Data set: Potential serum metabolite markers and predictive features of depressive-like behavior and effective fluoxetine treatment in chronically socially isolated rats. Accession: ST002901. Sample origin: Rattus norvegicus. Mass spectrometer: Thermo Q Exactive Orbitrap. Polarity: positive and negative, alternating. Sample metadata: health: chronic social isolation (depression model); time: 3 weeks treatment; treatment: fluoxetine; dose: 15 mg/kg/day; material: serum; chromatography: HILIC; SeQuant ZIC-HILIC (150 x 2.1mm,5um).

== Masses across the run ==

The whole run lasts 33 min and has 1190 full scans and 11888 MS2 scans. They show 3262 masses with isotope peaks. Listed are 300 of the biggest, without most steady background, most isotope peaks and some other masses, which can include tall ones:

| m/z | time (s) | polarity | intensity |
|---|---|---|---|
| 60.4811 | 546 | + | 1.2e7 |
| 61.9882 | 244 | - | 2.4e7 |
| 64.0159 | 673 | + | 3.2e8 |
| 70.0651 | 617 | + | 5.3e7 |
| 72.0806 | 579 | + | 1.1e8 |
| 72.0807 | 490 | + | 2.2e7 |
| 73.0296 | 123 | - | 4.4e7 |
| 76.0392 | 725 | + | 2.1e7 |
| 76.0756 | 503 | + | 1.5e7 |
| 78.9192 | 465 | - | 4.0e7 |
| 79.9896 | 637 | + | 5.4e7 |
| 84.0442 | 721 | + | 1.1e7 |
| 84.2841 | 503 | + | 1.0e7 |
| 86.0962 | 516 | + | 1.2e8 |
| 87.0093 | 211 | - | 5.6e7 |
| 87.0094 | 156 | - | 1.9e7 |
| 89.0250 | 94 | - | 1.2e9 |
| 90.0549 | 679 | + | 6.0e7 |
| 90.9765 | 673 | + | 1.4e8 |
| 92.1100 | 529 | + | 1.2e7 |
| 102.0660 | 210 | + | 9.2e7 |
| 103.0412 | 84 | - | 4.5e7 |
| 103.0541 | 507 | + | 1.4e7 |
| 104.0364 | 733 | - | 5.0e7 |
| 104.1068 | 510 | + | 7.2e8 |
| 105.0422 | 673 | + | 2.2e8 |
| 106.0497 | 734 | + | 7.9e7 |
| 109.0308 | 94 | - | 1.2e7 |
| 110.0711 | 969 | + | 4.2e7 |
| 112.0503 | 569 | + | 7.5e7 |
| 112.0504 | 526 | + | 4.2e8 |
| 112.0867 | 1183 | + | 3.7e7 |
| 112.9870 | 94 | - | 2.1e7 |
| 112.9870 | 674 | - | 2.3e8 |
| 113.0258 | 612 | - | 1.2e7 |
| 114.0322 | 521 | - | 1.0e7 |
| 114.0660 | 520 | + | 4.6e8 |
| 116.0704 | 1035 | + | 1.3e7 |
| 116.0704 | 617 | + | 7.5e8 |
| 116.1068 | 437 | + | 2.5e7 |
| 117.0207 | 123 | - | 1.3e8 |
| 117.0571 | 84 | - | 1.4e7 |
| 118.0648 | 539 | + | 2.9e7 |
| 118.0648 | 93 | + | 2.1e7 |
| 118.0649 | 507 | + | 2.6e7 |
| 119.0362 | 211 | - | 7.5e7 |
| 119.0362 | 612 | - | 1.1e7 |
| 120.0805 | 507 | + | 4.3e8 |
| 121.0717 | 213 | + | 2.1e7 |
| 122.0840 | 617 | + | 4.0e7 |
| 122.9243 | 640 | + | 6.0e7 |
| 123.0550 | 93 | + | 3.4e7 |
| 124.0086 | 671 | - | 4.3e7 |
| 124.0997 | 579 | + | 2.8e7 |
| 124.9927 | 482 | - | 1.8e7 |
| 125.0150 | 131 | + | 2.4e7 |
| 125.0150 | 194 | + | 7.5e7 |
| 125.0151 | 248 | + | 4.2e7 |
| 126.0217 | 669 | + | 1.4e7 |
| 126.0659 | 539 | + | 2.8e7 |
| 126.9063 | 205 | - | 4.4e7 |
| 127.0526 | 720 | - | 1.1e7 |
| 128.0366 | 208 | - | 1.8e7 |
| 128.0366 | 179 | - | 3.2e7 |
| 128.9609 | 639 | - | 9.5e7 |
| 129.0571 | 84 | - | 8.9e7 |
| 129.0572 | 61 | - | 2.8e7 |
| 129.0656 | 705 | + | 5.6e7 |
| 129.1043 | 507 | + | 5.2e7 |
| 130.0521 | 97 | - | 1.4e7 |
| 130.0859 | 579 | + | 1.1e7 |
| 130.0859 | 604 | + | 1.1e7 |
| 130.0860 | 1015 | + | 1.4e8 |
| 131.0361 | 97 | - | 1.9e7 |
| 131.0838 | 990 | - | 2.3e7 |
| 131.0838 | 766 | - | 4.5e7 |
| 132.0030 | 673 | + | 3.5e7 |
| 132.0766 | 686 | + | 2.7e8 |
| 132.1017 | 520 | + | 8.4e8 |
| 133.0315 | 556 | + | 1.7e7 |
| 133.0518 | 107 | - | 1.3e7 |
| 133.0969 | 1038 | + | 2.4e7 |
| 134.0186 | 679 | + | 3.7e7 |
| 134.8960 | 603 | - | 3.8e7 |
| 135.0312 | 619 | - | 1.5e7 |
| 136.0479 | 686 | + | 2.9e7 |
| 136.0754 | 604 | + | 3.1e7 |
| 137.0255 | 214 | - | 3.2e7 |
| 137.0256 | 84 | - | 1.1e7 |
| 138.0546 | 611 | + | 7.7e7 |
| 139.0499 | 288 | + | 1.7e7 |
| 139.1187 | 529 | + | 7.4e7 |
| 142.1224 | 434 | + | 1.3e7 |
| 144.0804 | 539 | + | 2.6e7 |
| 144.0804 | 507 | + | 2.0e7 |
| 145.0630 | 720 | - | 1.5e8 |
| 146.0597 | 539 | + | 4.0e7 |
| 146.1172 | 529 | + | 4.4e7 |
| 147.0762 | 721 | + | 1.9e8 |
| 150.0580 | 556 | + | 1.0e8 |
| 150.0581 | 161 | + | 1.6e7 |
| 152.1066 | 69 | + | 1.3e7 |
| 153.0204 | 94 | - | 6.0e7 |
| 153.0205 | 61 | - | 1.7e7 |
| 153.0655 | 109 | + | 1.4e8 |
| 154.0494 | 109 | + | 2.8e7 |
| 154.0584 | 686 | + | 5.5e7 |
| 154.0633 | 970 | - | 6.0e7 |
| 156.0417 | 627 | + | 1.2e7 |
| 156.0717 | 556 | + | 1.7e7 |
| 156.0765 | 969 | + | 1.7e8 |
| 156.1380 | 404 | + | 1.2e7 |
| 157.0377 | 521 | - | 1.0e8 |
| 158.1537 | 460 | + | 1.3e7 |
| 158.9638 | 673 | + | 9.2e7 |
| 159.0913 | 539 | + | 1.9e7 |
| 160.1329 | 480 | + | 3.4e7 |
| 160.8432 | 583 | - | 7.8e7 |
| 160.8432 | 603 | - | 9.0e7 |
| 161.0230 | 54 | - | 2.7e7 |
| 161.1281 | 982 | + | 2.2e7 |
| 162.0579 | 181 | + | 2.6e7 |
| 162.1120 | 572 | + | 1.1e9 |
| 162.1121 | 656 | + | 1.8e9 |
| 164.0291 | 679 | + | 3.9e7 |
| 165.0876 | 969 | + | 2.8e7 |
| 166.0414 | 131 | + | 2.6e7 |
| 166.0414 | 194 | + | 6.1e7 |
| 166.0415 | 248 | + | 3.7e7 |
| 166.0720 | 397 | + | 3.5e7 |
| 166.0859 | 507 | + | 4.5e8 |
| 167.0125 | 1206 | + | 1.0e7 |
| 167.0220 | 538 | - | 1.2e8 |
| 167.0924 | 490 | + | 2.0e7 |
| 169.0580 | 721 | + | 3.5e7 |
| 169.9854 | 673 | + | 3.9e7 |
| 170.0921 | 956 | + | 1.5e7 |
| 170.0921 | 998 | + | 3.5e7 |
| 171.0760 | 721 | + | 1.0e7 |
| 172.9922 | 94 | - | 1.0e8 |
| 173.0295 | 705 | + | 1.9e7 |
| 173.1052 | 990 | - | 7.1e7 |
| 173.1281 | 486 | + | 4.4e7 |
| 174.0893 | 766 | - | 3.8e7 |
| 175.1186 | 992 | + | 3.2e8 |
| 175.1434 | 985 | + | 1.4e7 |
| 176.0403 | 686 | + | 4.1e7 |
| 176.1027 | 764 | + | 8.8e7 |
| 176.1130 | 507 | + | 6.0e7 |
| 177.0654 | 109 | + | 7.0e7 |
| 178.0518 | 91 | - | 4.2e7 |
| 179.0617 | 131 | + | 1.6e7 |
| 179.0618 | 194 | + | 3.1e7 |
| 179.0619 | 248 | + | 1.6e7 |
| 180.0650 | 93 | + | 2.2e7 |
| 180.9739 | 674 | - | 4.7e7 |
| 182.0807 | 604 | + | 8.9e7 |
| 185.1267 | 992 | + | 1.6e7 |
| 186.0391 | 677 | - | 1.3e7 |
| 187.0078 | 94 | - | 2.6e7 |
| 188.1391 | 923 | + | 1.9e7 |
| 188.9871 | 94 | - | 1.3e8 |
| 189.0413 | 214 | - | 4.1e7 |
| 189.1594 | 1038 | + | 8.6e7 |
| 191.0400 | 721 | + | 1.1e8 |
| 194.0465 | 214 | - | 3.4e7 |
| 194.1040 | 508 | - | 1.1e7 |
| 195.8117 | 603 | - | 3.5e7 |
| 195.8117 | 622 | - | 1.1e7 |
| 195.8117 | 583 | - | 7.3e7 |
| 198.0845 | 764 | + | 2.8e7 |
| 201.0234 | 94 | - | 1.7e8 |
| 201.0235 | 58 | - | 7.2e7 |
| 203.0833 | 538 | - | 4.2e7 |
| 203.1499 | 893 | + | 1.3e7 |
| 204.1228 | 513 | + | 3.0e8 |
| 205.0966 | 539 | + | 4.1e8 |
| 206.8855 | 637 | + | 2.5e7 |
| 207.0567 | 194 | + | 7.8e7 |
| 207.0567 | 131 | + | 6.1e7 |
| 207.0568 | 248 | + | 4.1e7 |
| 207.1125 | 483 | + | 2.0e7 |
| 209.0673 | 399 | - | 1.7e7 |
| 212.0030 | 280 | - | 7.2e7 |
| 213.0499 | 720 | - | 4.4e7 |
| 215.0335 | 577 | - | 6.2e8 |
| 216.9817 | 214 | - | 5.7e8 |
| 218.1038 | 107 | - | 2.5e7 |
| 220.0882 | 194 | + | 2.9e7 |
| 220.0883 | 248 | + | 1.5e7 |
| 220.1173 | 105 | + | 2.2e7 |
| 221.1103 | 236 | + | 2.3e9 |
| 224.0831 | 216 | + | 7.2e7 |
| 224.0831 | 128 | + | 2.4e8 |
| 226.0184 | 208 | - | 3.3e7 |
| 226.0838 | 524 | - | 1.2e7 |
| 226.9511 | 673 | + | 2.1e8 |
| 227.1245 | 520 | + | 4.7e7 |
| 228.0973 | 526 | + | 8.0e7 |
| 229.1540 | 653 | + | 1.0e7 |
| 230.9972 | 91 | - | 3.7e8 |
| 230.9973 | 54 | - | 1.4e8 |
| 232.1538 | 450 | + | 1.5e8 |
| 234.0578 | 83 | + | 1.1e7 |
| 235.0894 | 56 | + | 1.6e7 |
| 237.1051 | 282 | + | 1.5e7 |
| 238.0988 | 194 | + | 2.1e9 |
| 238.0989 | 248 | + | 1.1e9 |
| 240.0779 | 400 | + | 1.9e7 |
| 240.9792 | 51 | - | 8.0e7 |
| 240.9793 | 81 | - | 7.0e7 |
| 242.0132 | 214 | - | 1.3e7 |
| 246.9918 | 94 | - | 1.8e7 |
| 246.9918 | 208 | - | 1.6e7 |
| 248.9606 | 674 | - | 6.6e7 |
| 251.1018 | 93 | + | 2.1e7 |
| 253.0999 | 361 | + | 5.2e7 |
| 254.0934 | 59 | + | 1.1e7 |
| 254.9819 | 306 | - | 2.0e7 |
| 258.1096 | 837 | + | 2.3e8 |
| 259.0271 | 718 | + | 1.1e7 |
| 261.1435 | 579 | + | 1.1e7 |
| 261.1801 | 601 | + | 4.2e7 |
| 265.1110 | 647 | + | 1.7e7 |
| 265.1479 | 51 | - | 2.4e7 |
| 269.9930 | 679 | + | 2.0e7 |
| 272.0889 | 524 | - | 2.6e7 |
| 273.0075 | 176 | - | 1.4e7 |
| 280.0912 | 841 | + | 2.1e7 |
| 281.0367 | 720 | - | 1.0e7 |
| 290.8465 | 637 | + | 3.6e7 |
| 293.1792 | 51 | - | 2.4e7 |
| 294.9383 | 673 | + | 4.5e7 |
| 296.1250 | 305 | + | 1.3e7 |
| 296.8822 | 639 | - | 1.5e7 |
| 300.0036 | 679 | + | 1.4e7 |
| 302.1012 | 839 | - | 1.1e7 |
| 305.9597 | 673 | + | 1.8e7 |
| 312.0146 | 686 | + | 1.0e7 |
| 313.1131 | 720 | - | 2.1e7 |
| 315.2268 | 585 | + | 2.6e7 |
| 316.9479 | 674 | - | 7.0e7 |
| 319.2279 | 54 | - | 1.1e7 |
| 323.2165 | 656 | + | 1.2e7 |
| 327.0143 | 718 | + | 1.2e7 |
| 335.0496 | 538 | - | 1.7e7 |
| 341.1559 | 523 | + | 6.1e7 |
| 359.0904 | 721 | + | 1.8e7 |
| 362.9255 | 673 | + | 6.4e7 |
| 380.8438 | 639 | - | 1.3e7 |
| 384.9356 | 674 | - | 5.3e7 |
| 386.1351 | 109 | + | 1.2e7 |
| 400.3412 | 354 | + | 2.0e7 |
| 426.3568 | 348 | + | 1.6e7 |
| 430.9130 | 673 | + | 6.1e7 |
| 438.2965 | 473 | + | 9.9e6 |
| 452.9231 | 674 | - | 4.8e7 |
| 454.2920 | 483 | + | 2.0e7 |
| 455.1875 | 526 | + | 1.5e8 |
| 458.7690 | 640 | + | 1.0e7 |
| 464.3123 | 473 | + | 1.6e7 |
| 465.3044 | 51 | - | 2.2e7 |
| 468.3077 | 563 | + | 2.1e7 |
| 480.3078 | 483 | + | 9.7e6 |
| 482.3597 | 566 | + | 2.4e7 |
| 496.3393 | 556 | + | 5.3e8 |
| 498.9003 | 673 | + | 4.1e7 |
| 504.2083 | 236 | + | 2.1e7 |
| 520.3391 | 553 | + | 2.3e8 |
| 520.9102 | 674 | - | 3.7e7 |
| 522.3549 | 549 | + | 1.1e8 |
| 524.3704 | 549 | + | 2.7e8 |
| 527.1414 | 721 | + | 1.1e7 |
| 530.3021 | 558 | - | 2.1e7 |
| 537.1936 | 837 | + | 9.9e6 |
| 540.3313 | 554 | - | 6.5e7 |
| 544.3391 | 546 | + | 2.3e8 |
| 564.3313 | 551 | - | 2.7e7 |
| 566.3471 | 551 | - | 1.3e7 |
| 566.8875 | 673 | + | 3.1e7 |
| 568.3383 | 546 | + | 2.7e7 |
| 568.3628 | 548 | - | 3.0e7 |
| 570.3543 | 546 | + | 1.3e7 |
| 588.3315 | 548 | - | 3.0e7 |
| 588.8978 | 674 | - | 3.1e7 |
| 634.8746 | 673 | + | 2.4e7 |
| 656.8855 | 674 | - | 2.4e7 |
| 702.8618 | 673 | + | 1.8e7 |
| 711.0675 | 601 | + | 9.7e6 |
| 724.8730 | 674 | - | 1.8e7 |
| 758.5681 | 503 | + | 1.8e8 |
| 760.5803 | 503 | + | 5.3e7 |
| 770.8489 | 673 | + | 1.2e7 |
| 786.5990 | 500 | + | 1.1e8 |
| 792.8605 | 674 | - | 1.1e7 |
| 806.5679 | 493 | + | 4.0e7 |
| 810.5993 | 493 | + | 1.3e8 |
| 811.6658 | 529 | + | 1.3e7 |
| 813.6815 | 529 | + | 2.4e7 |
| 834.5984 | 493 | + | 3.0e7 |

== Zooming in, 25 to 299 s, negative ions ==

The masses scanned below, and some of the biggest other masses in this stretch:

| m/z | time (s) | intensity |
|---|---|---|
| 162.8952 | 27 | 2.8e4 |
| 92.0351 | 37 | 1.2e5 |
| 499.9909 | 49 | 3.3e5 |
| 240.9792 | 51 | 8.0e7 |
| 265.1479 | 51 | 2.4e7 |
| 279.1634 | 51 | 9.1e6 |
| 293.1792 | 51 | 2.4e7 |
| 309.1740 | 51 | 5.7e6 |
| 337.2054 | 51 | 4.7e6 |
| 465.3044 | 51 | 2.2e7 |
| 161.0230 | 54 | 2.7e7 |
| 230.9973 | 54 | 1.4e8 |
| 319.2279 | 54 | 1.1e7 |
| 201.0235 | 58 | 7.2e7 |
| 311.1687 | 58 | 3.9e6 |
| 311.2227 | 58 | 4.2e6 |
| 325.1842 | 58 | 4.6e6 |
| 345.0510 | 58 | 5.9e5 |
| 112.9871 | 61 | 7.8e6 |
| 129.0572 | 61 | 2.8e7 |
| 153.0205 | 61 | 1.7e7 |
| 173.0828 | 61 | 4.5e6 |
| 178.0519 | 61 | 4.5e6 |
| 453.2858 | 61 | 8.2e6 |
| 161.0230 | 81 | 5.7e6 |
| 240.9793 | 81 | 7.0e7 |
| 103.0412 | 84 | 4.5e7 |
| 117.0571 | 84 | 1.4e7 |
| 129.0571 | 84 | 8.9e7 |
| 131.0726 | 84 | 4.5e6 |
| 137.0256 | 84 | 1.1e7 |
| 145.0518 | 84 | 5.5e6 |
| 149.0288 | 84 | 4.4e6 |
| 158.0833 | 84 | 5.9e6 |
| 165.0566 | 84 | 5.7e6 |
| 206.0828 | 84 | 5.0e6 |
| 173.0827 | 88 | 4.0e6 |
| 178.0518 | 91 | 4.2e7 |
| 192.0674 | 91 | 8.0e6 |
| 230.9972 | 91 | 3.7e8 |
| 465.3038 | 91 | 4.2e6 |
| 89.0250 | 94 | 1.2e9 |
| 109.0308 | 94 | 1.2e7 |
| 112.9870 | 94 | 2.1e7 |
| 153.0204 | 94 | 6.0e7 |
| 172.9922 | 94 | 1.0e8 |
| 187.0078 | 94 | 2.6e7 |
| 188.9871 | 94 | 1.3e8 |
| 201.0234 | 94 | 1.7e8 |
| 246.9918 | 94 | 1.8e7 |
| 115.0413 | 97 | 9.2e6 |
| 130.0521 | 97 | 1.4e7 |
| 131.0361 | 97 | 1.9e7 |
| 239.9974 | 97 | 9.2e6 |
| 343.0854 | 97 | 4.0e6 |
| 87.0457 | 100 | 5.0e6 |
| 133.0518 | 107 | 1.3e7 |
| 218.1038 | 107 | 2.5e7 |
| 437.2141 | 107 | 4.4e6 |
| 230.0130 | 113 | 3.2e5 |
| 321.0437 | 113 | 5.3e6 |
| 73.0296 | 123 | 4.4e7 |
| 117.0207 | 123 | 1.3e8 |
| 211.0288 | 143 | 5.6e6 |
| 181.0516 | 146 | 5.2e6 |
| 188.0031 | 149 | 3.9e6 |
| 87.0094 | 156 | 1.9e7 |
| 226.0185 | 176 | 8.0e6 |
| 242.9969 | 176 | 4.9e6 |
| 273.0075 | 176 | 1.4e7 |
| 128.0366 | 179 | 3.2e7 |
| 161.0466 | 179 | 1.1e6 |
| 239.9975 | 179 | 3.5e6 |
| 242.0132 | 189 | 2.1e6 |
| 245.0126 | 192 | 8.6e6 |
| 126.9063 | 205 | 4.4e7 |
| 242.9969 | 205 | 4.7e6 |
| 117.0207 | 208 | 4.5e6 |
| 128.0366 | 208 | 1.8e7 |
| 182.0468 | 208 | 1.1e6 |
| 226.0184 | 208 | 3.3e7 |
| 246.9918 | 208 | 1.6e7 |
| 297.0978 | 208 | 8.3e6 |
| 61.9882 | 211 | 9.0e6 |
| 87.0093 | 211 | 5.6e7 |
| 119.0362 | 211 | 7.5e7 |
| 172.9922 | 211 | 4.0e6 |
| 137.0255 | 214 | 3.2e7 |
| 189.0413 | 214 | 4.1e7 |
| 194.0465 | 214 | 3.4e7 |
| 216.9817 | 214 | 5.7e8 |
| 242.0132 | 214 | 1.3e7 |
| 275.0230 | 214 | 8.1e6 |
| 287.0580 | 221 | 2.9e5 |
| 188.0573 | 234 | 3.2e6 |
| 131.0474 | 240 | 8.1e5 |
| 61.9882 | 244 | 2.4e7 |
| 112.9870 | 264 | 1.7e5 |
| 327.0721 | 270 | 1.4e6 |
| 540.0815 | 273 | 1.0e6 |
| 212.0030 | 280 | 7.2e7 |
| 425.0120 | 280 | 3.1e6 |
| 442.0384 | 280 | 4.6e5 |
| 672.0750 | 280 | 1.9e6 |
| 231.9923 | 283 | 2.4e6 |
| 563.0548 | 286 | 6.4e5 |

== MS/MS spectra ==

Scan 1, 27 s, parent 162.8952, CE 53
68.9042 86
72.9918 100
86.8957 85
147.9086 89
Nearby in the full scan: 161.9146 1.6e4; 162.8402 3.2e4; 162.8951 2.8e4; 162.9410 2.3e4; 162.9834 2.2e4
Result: Reads as inorganic or metal-containing ion. The spectrum may be mixed.

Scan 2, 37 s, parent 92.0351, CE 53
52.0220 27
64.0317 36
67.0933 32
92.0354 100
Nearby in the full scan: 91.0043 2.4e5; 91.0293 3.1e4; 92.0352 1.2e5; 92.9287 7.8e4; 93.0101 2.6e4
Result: Ion formula probably C2H6NO3-.

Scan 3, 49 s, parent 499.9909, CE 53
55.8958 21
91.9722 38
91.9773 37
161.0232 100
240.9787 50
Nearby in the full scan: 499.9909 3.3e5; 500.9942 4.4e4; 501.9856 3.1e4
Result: Reads as inorganic or metal-containing ion.

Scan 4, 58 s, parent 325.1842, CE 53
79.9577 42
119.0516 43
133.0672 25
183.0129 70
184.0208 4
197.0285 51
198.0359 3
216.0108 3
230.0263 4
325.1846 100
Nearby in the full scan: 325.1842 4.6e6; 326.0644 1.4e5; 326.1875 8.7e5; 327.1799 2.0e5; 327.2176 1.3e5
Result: Likely formula C18H30O3S ([M-H]-, ion C18H29O3S-). Class: Benzene and substituted derivatives.
Annotated peaks:
  119.0516: C8H7O-
  133.0672: C9H9O-
  183.0129: C8H7O3S-
  197.0285: C9H9O3S-
  325.1846: C18H29O3S- (precursor)

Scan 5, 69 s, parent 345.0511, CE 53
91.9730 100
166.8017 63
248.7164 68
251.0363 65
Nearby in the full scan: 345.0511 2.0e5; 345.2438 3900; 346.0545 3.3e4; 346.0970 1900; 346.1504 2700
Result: Reads as inorganic or metal-containing ion.

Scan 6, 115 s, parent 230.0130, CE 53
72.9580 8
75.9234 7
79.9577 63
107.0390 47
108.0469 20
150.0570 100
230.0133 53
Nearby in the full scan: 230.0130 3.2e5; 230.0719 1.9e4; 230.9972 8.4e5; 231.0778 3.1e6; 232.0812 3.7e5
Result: Likely Paracetamol sulfate, CC(=O)Nc1ccc(OS(=O)(=O)O)cc1 (C8H9NO5S, [M-H]-).
Annotated peaks:
  150.0570: C8H8NO2- from *Oc1ccc(NC(C)=O)cc1
  230.0133: C8H8NO5S- (precursor)
Candidates for C8H9NO5S [M-H]-, with the chance of each:
  0.89 Paracetamol sulfate, CC(=O)Nc1ccc(OS(=O)(=O)O)cc1
  0.11 not listed

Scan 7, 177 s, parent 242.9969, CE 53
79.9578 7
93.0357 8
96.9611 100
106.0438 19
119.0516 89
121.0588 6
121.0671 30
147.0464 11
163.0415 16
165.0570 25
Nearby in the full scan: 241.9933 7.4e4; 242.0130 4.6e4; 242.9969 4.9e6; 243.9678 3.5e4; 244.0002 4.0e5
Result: Ion formula C9H7O6S-; adduct and structure open. This scan alone may not settle the call.

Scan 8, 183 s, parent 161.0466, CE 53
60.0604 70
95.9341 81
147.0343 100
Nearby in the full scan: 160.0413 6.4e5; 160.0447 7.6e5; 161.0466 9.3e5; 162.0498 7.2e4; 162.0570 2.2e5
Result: Ion formula probably C7H5N4O-.

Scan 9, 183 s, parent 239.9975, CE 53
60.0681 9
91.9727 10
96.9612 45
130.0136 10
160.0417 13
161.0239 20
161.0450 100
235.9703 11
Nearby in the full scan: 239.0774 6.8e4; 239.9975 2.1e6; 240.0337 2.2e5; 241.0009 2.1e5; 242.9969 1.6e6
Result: Ion formula C9H6NO5S-; adduct and structure open. This scan alone may not settle the call. Much of the strong signal is not assigned to this ion.

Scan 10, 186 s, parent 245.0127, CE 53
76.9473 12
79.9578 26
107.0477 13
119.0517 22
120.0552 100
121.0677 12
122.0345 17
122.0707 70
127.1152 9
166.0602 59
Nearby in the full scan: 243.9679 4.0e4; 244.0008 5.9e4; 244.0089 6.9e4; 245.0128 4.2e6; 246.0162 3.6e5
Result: Ion formula probably C9H9O6S-. Much of the strong signal is not assigned to this ion.

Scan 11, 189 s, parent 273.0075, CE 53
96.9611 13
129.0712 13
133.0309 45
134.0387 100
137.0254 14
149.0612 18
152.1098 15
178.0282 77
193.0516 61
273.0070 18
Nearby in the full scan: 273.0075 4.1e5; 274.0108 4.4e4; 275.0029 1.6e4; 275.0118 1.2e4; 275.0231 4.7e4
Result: Ion formula C10H9O7S-; adduct and structure open. Class: Cinnamic acids and derivatives.
Annotated peaks:
  96.9611: HO4S-
  137.0254: C7H5O3-
  149.0612: C9H9O2-
  178.0282: C9H6O4-•
  193.0516: C10H9O4- loss of SO3
  273.0070: C10H9O7S- (precursor)

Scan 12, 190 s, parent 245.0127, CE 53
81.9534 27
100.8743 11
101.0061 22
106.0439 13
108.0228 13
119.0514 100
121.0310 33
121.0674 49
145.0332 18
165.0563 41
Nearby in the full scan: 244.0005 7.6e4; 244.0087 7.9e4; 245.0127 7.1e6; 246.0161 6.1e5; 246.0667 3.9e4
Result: Ion formula probably C9H9O6S-. This scan alone may not settle the call.
Annotated peaks:
  101.0061: C4H5OS-
  108.0228: C6H4O2-•
  119.0514: C8H7O-
  145.0332: C6H9O2S- loss of C3O4
  165.0563: C9H9O3- loss of SO3
Candidates for C9H10O6S [M-H]-, with the chance of each:
  0.28 3-(3-Hydroxyphenyl)propionic acid sulfate, O=C(O)CCc1cccc(OS(=O)(=O)O)c1
  0.72 not listed

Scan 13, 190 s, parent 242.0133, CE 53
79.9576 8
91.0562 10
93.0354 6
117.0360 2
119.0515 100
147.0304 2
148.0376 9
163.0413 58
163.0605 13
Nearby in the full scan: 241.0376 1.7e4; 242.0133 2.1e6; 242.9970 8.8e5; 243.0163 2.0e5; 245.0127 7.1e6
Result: Ion formula probably C9H8NO5S-.
Annotated peaks:
  91.0562: C7H7-
  93.0354: C6H5O-
  119.0515: C8H7O-
  163.0413: C9H7O3- loss of HNO2S
Candidates for C9H9NO5S [M-H]-, with the chance of each:
  0.08 [4-(3-amino-3-oxoprop-1-enyl)phenyl] hydrogen sulfate, NC(=O)C=Cc1ccc(OS(=O)(=O)O)cc1 (in silico)
  0.06 NS(=O)(=O)Oc1ccc(C=CC(=O)O)cc1 (in silico)
  0.03 [3-(3-amino-3-oxoprop-1-enyl)phenyl] hydrogen sulfate, NC(=O)C=Cc1cccc(OS(=O)(=O)O)c1
  0.83 not listed

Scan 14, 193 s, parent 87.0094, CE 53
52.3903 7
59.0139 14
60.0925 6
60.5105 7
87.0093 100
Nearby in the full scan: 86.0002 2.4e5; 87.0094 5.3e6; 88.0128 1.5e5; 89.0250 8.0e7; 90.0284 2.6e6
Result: Likely formula C3H4O3 ([M-H]-, ion C3H3O3-).

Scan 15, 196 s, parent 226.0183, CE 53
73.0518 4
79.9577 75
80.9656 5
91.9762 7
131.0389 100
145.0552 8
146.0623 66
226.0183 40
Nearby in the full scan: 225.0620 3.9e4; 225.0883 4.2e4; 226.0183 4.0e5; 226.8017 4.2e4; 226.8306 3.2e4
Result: Probably not a sample metabolite as such: calcium adduct ion, CaC11H8NO2-.

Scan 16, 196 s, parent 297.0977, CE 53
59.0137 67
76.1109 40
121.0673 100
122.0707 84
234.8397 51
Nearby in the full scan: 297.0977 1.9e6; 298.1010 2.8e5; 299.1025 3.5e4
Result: Ion formula probably C14H17O7-. Much of the strong signal is not assigned to this ion.

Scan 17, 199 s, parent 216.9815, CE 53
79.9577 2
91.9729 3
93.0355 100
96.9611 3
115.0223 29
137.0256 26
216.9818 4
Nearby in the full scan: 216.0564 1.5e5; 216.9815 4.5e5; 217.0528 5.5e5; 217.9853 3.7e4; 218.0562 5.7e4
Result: Ion formula probably C7H5O6S-. Class: Organic sulfuric acids and derivatives. The spectrum may be mixed.
Annotated peaks:
  93.0355: C6H5O-
  137.0256: C7H5O3- loss of SO3
  216.9818: C7H5O6S- (precursor)

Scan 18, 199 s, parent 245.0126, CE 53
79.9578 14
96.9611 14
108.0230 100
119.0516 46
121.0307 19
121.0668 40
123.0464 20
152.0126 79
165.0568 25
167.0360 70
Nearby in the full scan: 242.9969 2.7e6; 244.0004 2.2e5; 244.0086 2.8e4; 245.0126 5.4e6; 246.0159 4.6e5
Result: Likely formula C9H10O6S ([M-H]-, ion C9H9O6S-).
Annotated peaks:
  96.9611: HO4S-
  108.0230: C6H4O2-•
  119.0516: C8H7O-
  121.0307: C7H5O2-
  121.0668: C8H9O-
  123.0464: C7H7O2-
  152.0126: C7H4O4-•
  165.0568: C9H9O3- loss of SO3
  167.0360: C8H7O4- loss of CH2O2S
Candidates for C9H10O6S [M-H]-, with the chance of each:
  0.23 2-[4-(sulfooxy)phenyl]propanoic acid, CC(C(=O)O)c1ccc(OS(=O)(=O)O)cc1
  0.08 3-(3-Hydroxyphenyl)propionic acid sulfate, O=C(O)CCc1cccc(OS(=O)(=O)O)c1
  0.69 not listed

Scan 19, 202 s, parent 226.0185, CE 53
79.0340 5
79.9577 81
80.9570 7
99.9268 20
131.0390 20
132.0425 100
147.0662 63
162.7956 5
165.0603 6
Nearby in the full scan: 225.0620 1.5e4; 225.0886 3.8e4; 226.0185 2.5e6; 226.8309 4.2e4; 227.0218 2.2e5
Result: Probably not a sample metabolite as such: calcium adduct ion, CaC11H8NO2-. This scan alone may not settle the call.

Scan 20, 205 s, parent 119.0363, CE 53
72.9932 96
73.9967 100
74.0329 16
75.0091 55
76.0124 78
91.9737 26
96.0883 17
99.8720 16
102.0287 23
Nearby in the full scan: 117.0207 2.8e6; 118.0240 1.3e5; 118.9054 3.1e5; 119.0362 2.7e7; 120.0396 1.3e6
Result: Unknown.

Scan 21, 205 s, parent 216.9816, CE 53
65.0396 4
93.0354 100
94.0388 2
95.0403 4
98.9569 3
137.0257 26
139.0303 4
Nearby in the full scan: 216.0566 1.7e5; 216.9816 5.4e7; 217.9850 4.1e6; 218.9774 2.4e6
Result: Ion formula probably C7H5O6S-. Class: Organic sulfuric acids and derivatives.
Annotated peaks:
  93.0354: C6H5O-
  137.0257: C7H5O3- loss of SO3
Candidates for C7H6O6S [M-H]-, with the chance of each:
  0.11 4-Hydroxybenzoic acid sulfate, O=C(O)c1ccc(OS(=O)(=O)O)cc1
  0.10 3-Hydroxybenzoic acid sulfate, O=C(O)c1cccc(OS(=O)(=O)O)c1
  0.79 not listed

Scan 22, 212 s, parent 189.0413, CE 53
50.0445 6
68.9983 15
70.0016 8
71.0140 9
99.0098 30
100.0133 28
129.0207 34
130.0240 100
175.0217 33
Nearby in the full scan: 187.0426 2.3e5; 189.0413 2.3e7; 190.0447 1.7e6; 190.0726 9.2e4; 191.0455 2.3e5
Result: Neutral losses: C2H4O2 to 129.0207.

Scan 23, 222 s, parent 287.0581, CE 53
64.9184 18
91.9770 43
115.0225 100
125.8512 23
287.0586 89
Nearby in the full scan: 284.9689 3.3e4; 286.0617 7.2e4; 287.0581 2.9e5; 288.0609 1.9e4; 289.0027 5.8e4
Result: Reads as inorganic or metal-containing ion.

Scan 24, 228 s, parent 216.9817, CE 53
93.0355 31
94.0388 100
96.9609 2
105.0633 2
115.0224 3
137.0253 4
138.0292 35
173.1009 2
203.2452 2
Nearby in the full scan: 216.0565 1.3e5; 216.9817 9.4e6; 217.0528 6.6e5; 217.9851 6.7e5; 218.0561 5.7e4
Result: Ion formula probably C7H5O6S-. Much of the strong signal is not assigned to this ion.

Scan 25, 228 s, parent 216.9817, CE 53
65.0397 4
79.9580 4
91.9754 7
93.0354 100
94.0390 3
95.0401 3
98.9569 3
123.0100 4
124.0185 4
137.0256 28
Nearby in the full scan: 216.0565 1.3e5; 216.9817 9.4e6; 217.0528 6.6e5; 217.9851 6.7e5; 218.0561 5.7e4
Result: Ion formula probably C7H5O6S-. Class: Organic sulfuric acids and derivatives.
Annotated peaks:
  93.0354: C6H5O-
  137.0256: C7H5O3- loss of SO3
Candidates for C7H6O6S [M-H]-, with the chance of each:
  0.11 4-Hydroxybenzoic acid sulfate, O=C(O)c1ccc(OS(=O)(=O)O)cc1
  0.10 3-Hydroxybenzoic acid sulfate, O=C(O)c1cccc(OS(=O)(=O)O)c1
  0.79 not listed

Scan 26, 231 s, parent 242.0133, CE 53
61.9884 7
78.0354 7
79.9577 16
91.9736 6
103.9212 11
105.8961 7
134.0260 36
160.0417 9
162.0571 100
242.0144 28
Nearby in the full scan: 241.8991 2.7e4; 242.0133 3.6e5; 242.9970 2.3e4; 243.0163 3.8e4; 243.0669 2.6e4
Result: Likely formula C9H9NO5S ([M-H]-, ion C9H8NO5S-).
Annotated peaks:
  78.0354: C5H4N-
  134.0260: C7H4NO2-
  160.0417: C9H6NO2- loss of H2O3S
  162.0571: C9H8NO2- loss of SO3
  242.0144: C9H8NO5S- (precursor)
Candidates for C9H9NO5S [M-H]-, with the chance of each:
  0.15 C=CC(=O)Nc1ccc(OS(=O)(=O)O)cc1 (in silico)
  0.05 O=C1CCc2cc(OS(=O)(=O)O)ccc2N1 (in silico)
  0.80 not listed

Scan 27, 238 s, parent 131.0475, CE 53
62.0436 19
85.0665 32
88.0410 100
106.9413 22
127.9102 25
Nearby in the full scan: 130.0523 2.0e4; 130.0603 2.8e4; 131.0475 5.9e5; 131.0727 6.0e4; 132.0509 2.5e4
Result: Neutral losses: HNCO to 88.0410.

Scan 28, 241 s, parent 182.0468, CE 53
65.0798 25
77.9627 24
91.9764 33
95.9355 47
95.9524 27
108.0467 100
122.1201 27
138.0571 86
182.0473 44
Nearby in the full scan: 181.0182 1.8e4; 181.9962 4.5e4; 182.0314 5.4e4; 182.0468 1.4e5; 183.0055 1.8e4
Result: Neutral losses: CO2 to 138.0571, C2H2O3 to 108.0467.

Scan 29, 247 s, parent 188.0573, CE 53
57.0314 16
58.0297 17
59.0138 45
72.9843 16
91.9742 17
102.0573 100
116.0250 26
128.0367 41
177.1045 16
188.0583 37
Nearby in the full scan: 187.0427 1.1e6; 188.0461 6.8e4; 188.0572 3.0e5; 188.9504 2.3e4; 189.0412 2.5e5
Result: Neutral losses: C2H4O2 to 128.0367, C3H2O3 to 102.0573.

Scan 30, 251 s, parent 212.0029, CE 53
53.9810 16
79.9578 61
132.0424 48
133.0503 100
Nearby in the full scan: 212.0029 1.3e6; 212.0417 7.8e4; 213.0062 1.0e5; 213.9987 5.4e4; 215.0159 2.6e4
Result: Likely formula C8H7NO4S ([M-H]-, ion C8H6NO4S-). Much of the strong signal is not assigned to this ion.

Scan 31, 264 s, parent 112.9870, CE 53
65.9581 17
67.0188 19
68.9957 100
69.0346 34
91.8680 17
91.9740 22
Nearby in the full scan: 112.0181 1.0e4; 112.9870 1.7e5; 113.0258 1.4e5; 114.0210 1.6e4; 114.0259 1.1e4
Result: Unknown.

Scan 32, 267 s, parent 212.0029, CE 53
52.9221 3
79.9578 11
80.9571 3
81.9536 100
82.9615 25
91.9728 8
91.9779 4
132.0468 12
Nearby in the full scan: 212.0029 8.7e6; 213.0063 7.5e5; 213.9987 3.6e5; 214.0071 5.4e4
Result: Reads as inorganic or metal-containing ion.

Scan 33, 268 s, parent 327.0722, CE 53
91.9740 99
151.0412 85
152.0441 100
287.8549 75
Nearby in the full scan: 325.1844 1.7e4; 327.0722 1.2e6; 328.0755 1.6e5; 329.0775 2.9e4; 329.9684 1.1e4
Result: Ion formula probably C14H15O9-. This scan alone may not settle the call.

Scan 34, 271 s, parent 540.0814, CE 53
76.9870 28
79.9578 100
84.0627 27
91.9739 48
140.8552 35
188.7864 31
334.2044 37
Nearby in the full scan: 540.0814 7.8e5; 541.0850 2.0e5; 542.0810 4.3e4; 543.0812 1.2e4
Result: Reads as inorganic or metal-containing ion.

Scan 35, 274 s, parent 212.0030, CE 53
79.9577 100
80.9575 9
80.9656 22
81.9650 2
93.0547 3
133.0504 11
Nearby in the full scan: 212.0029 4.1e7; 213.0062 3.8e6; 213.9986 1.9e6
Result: Reads as inorganic or metal-containing ion.

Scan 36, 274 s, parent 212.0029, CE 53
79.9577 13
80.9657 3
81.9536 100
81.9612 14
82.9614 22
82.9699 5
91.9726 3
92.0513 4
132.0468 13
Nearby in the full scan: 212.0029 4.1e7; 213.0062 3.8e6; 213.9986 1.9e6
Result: Reads as inorganic or metal-containing ion.

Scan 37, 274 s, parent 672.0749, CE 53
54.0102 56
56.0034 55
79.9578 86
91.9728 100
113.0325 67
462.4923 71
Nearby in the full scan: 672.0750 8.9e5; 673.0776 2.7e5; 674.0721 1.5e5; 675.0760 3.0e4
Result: Reads as inorganic or metal-containing ion. This scan alone may not settle the call.

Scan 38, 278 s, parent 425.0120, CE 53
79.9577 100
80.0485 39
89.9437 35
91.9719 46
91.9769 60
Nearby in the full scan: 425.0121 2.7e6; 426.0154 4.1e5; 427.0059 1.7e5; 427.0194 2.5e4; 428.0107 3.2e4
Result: This mass peaks at the same time as that of scan 30, and together they fit one molecule, C8H7NO4S, as [M-H]- there and [2M-H]- here. Without that clue: Reads as inorganic or metal-containing ion.

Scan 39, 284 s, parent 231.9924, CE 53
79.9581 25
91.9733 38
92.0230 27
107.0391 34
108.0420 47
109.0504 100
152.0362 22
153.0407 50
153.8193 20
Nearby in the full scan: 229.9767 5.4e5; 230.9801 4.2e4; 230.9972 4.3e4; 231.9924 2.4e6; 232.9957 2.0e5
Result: Ion formula C7H6NO6S-; adduct and structure open. This scan alone may not settle the call. Much of the strong signal is not assigned to this ion.

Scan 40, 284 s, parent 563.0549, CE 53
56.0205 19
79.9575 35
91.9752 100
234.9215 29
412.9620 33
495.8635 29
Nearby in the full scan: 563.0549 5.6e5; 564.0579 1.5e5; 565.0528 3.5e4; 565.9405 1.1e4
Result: Reads as inorganic or metal-containing ion.

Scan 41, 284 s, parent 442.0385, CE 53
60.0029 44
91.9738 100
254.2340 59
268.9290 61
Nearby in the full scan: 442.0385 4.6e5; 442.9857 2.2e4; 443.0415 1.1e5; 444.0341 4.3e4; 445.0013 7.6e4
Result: Reads as inorganic or metal-containing ion. This scan alone may not settle the call.

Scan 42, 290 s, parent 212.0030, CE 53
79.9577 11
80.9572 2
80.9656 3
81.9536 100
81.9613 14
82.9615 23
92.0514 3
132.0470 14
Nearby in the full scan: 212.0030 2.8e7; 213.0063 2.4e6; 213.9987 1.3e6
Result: Reads as inorganic or metal-containing ion.

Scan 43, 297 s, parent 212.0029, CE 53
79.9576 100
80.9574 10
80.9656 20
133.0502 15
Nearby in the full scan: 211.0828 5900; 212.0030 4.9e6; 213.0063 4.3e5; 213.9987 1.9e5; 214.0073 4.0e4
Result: Reads as inorganic or metal-containing ion.

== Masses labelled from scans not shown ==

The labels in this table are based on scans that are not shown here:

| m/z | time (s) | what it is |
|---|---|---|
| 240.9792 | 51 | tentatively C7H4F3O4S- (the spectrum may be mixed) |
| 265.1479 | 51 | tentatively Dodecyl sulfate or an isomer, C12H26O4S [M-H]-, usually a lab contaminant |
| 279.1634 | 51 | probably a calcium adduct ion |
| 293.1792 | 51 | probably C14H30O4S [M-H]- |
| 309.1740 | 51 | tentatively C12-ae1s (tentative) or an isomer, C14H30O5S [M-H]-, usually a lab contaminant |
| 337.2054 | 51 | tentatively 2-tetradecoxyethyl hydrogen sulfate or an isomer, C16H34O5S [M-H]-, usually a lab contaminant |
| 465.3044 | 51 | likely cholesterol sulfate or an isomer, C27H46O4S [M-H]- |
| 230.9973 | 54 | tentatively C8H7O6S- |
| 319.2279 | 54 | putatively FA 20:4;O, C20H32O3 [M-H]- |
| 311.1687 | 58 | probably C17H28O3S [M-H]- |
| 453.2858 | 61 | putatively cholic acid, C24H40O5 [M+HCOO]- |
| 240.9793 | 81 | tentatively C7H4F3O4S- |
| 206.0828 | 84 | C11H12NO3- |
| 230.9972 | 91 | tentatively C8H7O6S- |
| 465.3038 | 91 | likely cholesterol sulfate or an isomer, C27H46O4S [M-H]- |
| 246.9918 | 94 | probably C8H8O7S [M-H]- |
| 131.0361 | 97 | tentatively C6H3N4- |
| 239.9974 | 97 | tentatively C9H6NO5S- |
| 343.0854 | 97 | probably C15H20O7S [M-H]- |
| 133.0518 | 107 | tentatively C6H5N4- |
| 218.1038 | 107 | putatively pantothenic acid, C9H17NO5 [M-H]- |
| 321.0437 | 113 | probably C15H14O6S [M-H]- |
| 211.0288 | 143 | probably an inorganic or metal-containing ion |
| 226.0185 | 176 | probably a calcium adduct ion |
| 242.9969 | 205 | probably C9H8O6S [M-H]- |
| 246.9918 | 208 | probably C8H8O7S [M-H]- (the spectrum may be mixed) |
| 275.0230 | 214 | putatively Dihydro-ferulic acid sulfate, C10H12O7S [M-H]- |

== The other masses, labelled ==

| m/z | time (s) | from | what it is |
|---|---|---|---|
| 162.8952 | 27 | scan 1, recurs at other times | probably an inorganic or metal-containing ion (perhaps background, or a peak's tail) |
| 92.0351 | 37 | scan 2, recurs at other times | tentatively C2H6NO3- (perhaps background, or a peak's tail) |
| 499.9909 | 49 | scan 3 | probably an inorganic or metal-containing ion |
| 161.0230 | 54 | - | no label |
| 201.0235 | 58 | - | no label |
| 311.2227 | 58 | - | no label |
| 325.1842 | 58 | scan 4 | probably C18H30O3S [M-H]- |
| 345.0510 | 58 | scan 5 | probably an inorganic or metal-containing ion |
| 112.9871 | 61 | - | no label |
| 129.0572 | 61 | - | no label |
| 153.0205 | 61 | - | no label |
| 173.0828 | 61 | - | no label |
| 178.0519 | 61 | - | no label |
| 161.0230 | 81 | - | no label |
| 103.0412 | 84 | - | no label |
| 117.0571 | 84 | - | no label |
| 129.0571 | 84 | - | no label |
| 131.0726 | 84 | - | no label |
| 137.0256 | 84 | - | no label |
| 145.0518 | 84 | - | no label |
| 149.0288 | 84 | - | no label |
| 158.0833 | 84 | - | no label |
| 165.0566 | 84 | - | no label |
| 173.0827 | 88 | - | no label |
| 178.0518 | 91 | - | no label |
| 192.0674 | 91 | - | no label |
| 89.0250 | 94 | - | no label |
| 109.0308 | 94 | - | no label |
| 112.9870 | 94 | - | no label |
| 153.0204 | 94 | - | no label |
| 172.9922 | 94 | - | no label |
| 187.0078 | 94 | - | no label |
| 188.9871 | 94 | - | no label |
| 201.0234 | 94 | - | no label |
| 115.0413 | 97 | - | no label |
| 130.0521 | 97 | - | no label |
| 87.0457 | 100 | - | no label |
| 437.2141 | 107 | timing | probably [2M-H]- of the molecule that gives 218.1038 (putatively pantothenic acid) |
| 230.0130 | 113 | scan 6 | likely Paracetamol sulfate, C8H9NO5S [M-H]- |
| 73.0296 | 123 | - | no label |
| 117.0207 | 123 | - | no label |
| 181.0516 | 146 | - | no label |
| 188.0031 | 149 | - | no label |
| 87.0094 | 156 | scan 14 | probably C3H4O3 [M-H]- |
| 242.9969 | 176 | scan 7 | probably C9H7O6S- |
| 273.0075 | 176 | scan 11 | C10H9O7S- |
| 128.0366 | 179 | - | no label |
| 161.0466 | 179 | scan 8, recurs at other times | tentatively C7H5N4O- (perhaps background, or a peak's tail) |
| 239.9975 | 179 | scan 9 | probably C9H6NO5S- (the spectrum may be mixed) |
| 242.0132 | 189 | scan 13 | tentatively C9H8NO5S- |
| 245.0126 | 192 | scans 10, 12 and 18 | probably C9H10O6S [M-H]- |
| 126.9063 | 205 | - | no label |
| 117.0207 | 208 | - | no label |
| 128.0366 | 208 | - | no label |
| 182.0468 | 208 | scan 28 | no label |
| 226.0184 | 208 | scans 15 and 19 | probably a calcium adduct ion |
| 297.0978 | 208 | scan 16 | tentatively C14H17O7- (the spectrum may be mixed) |
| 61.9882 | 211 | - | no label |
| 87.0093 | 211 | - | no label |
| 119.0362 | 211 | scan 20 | no label |
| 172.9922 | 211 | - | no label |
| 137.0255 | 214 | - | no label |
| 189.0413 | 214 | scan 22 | no label |
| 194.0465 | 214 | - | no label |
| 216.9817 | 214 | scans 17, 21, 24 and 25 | tentatively C7H5O6S- (the spectrum may be mixed) |
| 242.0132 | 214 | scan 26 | probably C9H9NO5S [M-H]- |
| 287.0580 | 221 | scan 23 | probably an inorganic or metal-containing ion |
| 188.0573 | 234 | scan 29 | no label |
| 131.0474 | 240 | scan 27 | no label |
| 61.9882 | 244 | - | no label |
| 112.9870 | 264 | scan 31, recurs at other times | no label (perhaps background, or a peak's tail) |
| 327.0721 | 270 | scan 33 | tentatively C14H15O9- |
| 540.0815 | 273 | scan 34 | probably an inorganic or metal-containing ion |
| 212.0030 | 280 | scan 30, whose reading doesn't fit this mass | no label |
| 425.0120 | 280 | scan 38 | probably an inorganic or metal-containing ion |
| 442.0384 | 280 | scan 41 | probably an inorganic or metal-containing ion |
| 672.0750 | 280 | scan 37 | probably an inorganic or metal-containing ion |
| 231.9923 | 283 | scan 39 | probably C7H6NO6S- (the spectrum may be mixed) |
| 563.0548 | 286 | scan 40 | probably an inorganic or metal-containing ion |

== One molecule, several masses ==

- At 107 s, 2 masses probably come from one molecule, putatively pantothenic acid (C9H17NO5): 218.1038 [M-H]- and 437.2141 [2M-H]-.